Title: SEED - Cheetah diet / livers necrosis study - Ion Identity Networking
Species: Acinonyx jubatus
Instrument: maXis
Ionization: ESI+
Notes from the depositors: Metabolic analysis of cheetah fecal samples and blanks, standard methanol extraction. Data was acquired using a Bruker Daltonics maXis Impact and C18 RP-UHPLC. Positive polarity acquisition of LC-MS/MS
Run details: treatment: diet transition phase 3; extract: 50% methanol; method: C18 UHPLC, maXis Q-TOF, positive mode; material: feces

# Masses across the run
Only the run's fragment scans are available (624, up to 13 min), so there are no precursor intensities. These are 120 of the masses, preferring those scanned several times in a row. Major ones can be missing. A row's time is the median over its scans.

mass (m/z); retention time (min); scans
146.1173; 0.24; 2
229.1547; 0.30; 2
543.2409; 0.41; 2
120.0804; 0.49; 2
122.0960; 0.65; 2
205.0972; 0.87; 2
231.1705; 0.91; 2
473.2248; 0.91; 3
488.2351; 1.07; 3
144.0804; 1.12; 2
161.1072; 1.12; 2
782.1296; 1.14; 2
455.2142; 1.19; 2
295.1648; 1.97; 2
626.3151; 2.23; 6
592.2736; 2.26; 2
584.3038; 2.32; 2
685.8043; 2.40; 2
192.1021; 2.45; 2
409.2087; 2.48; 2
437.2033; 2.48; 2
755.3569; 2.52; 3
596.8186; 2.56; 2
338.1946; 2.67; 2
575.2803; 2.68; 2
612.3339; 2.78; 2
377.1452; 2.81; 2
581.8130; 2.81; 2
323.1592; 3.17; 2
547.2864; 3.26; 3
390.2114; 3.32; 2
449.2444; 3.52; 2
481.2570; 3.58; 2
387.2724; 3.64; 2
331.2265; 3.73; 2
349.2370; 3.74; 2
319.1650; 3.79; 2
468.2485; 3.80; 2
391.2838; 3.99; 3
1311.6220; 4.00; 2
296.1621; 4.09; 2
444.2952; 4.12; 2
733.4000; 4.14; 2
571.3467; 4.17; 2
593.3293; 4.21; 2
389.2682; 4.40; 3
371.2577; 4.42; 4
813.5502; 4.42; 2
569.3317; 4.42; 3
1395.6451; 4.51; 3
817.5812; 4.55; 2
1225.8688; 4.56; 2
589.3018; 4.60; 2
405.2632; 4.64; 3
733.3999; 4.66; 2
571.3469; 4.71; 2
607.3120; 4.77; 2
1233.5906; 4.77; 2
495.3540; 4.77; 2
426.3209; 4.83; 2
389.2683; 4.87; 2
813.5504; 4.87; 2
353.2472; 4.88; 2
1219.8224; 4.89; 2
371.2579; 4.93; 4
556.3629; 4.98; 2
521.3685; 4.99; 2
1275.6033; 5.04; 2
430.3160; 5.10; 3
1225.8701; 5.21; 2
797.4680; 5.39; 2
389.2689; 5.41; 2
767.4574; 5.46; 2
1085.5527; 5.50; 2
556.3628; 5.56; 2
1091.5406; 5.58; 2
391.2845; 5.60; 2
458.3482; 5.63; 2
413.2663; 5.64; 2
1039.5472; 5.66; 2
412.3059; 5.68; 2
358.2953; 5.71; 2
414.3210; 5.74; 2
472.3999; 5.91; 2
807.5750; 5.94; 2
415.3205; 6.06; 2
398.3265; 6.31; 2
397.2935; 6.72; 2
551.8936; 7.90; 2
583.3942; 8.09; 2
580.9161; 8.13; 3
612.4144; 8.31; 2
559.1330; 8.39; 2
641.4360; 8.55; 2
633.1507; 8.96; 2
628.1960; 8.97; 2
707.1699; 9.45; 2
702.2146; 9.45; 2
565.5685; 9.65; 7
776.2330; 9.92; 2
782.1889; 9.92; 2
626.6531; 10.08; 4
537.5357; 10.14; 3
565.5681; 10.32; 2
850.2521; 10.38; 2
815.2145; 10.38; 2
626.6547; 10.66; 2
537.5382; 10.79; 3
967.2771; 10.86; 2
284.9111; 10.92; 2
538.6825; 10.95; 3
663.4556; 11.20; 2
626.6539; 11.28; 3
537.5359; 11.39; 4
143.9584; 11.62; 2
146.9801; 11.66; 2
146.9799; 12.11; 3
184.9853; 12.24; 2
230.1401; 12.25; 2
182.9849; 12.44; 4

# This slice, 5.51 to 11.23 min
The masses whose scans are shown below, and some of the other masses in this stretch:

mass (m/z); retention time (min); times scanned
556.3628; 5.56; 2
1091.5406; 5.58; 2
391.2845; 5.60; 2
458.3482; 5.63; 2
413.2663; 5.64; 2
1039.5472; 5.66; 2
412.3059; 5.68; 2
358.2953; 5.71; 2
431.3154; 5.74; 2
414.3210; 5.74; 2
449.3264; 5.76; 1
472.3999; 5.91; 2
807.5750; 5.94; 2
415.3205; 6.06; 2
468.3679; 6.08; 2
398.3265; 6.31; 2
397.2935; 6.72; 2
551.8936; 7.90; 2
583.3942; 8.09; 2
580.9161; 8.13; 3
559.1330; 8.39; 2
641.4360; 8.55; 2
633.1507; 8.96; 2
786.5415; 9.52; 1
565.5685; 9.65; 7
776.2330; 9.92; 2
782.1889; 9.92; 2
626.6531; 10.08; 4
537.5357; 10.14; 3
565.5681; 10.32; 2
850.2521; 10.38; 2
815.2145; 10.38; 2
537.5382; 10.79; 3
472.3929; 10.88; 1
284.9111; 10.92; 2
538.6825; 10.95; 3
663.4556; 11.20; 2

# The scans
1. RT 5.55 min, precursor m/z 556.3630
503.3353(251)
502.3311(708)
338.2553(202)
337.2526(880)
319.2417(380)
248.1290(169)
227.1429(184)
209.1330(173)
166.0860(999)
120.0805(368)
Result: Level 2: Phe-CA | C33H49NO6 | [M+H]+ | C1CC2(C)C(CC1O)CC(O)C1C2CC(O)C2(C)C(C(C)CCC(=O)NC(Cc3ccccc3)C(=O)O)CCC12.
Assigned peaks: 120.0805 C8H10N+ phenylalanine immonium | 166.0860 C9H12NO2+ (*NC(Cc1ccccc1)C(=O)O) | 227.1429 C16H19O+ | 319.2417 C24H31+ | 337.2526 C24H33O+ | 502.3311 C33H44NO3+ (loss of 3 H2O)

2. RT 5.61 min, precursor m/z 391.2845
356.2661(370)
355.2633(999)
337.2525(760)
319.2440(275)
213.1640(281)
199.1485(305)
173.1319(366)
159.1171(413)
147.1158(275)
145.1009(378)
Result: Ion C24H39O4+, likely [M+H-H2O]+ of C24H40O5; structure open. Estimated probability 0.95. Class: Steroids and steroid derivatives.
Ranked candidates: 3alpha,12alpha-Dihydroxy-5beta-chol-8-en-24-oic Acid, CC(CCC(=O)O)C1CCC2C3=C(CC(O)C21C)C1(C)CCC(O)CC1CC3 as [M+H]+, p=0.16 | cholic acid, CC(CCC(=O)O)C1CCC2C3C(O)CC4CC(O)CCC4(C)C3CC(O)C12C as [M+H-H2O]+, p=0.10 | avicholic acid, CC(CCC(=O)O)C1C(O)CC2C3C(O)CC4CC(O)CCC4(C)C3CCC21C as [M+H-H2O]+, p=0.03 | something else, p=0.71
Assigned peaks: 145.1009 C11H13+ | 147.1158 C11H15+ | 159.1171 C12H15+ | 173.1319 C13H17+ | 199.1485 C15H19+ | 213.1640 C16H21+ | 337.2525 C24H33O+ (loss of 3 H2O) | 355.2633 C24H35O2+ (loss of 2 H2O)

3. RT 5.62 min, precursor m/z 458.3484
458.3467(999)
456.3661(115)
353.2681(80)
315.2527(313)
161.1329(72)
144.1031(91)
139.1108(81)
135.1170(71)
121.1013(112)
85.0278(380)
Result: Best ion formula, uncertain: C25H48NO6+. This spectrum alone may not be enough to confirm it. Estimated probability 0.61.
Assigned peaks: 85.0278 C4H5O2+ | 121.1013 C9H13+ | 135.1170 C10H15+ | 139.1108 C9H15O+ | 161.1329 C12H17+ | 315.2527 C18H35O4+ | 353.2681 C21H37O4+ | 458.3467 precursor

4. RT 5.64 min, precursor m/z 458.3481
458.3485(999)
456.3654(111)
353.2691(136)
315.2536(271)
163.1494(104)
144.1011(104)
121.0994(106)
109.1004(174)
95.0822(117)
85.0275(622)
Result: CAR 18:1;O2, C25H47NO6, [M+H]+; acylcarnitine by its class-specific fragments. Only the carbons, unsaturation and extra oxygens of the chain are known.
Assigned peaks: 85.0275 C4H5O2+ | 109.1004 C8H13+ | 144.1011 C7H14NO2+ | 353.2691 C21H37O4+ | 458.3485 precursor

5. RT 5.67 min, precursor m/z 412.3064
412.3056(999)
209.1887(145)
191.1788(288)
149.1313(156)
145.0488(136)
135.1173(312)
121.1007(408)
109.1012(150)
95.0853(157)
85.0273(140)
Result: Ion formula C23H42NO5+; adduct and structure open. Estimated probability 0.97.
Assigned peaks: 85.0273 C4H5O2+ | 95.0853 C7H11+ | 109.1012 C8H13+ | 121.1007 C9H13+ | 135.1173 C10H15+ | 145.0488 C6H9O4+ | 149.1313 C11H17+ | 191.1788 C14H23+ | 209.1887 C14H25O+ | 412.3056 precursor

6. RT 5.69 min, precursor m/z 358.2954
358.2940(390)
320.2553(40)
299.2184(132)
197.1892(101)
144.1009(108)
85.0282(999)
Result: Ion formula C20H40NO4+; adduct and structure open. Estimated probability 1.00. Class: Fatty Acyls.
Assigned peaks: 85.0282 C4H5O2+ | 144.1009 C7H14NO2+ | 197.1892 C13H25O+ | 358.2940 precursor

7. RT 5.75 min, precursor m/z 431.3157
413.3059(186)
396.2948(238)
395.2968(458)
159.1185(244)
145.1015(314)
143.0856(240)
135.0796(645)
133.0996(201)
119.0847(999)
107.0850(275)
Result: Ion formula C27H43O4+; adduct and structure open. Estimated probability 1.00. Class: Steroids and steroid derivatives.
Ranked candidates: CC(CCCC(C)C1CCC2C3C(O)CC4CC(O)C(O)CC4(C)C3CC(O)C12C)C(=O)O as [M+H-2H2O]+, p=0.13 | CC1=C(CCC(C)CO)OC2CC3C4CCC5CC(O)CCC5(C)C4CC(=O)C3(C)C12 as [M+H]+, p=0.05 | something else, p=0.82
Assigned peaks: 107.0850 C8H11+ | 119.0847 C9H11+ | 135.0796 C9H11O+ | 143.0856 C11H11+ | 145.1015 C11H13+

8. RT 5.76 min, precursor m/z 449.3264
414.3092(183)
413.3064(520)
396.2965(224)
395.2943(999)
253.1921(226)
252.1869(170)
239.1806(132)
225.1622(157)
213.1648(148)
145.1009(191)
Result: Best ion formula, uncertain: C27H45O5+. Another ion of the same compound would help confirm this.

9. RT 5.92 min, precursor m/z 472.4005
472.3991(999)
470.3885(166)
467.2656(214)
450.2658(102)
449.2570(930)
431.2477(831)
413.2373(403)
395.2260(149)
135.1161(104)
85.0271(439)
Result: Level 3: CAR 20:0;O | C27H53NO5 | [M+H]+. The places of the oxygens and of any double bond are not determined.
Assigned peaks: 135.1161 C10H15+ | 472.3991 precursor

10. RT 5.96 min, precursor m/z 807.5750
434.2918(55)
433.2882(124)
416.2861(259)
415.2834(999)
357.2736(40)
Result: Ion formula C48H80NaO8+; adduct and structure open. Estimated probability 1.00. Class: Steroids and steroid derivatives.
Assigned peaks: 415.2834 C26H39O4+ | 433.2882 C33H37+

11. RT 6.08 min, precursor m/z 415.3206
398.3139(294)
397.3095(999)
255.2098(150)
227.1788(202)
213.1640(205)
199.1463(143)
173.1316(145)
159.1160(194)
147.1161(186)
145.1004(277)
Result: Ion formula C27H43O3+; adduct and structure open. Estimated probability 1.00. Class: Steroids and steroid derivatives. Possibly formed in the source.
Assigned peaks: 145.1004 C11H13+ | 147.1161 C11H15+ | 159.1160 C12H15+ | 173.1316 C13H17+ | 213.1640 C16H21+ | 227.1788 C17H23+ | 255.2098 C19H27+ | 397.3095 C27H41O2+ (loss of H2O)

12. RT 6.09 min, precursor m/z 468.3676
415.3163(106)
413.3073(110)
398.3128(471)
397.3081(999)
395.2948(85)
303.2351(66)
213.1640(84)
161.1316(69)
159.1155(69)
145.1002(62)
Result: Likely trihydroxycholestanoic acid, CC(CCCC(C)C1CCC2C3C(O)CC4CC(O)CCC4(C)C3CC(O)C12C)C(=O)O or a close isomer (C27H46O5, [M+NH4]+). Estimated probability 0.79. Class: Steroids and steroid derivatives.
Ranked candidates for C27H46O5 [M+NH4]+: trihydroxycholestanoic acid, CC(CCCC(C)C1CCC2C3C(O)CC4CC(O)CCC4(C)C3CC(O)C12C)C(=O)O, p=0.10 | CCCC1C(O)C2C(CC(O)C3(C)C(C(C)CCC(=O)O)CCC23)C2(C)CCC(O)CC12, p=0.06 | 1beta,3alpha,7alpha-trihydroxy-5beta-cholestan-26-oic acid, CC(CCCC(C)C1CCC2C3C(O)CC4CC(O)CC(O)C4(C)C3CCC12C)C(=O)O, p=0.06 | CC(CCCC(C)C1CC(O)C2C3C(O)CC4CC(O)CCC4(C)C3CCC12C)C(=O)O, p=0.05 | something else, p=0.73
Assigned peaks: 145.1002 C11H13+ | 159.1155 C12H15+ | 161.1316 C12H17+ | 213.1640 C16H21+ | 397.3081 C27H41O2+

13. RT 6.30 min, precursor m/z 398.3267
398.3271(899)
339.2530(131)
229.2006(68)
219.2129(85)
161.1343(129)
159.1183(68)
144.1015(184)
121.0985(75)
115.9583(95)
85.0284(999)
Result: Lipid: CAR 16:1 (C23H43NO4, [M+H]+). Double-bond position and branching are not determined.
Assigned peaks: 85.0284 C4H5O2+ | 144.1015 C7H14NO2+ | 339.2530 C20H35O4+ (loss of C3H9N) | 398.3271 precursor

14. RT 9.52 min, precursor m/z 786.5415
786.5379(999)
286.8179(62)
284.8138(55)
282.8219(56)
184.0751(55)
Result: Best ion formula, uncertain: C46H77NO7P+.

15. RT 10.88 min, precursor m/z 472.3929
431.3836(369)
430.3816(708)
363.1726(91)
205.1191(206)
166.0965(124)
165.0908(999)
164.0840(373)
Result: Losses from the precursor: C2H2O to 430.3816. Small ions: 165.0908 C10H13O2+. No formula scored well. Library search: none.

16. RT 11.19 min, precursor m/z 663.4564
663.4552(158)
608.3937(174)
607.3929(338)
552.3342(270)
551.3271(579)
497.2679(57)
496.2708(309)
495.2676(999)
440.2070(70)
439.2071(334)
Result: C42H63O4P, seen as [M+H]+. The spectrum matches Tris(2,4-di-tert-butylphenyl)phosphate, CC(C)(C)c1ccc(OP(=O)(Oc2ccc(C(C)(C)C)cc2C(C)(C)C)Oc2ccc(C(C)(C)C)cc2C(C)(C)C)c(C(C)(C)C)c1 (MSI level 2). (Organic acids and derivatives / Organic phosphoric acids and derivatives).
Assigned peaks: 551.3271 C34H48O4P+ | 552.3342 C34H49O4P+• | 663.4552 precursor

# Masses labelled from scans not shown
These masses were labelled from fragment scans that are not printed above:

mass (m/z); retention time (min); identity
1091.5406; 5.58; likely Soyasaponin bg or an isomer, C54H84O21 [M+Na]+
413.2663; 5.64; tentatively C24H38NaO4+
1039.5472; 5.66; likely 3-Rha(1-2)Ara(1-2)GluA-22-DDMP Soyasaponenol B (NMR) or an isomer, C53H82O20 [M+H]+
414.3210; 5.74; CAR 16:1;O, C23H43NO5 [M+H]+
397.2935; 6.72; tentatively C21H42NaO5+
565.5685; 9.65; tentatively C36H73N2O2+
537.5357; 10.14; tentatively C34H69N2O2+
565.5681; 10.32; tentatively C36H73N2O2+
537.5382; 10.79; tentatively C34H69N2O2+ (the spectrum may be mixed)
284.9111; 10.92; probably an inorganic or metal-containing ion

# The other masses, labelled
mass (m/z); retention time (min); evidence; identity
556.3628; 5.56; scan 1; putatively Phe-CA, C33H49NO6 [M+H]+
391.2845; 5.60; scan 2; probably C24H40O5 [M+H-H2O]+
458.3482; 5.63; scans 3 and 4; CAR 18:1;O2, C25H47NO6 [M+H]+
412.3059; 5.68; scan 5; C23H42NO5+
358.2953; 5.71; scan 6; C20H40NO4+
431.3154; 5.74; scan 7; C27H43O4+
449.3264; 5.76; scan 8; tentatively C27H45O5+
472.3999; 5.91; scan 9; CAR 20:0;O, C27H53NO5 [M+H]+
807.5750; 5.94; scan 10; C48H80NaO8+
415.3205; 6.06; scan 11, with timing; probably [M+H-2H2O]+ of the molecule that gives 468.3679 (likely trihydroxycholestanoic acid or an isomer)
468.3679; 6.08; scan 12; likely trihydroxycholestanoic acid or an isomer, C27H46O5 [M+NH4]+
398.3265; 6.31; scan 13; CAR 16:1, C23H43NO4 [M+H]+
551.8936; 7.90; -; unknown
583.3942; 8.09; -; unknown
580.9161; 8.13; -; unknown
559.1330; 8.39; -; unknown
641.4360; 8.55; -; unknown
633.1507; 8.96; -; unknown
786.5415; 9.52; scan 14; tentatively C46H77NO7P+
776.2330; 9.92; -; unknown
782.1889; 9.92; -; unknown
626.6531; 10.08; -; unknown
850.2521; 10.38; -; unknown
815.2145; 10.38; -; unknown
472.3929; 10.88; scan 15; unknown
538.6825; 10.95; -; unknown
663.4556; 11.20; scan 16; putatively Tris(2,4-di-tert-butylphenyl)phosphate, C42H63O4P [M+H]+, usually a lab contaminant

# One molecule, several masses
- At 6.08 min, 2 masses probably come from one molecule, likely trihydroxycholestanoic acid or an isomer (C27H46O5): 468.3679 [M+NH4]+ and 415.3205 [M+H-2H2O]+.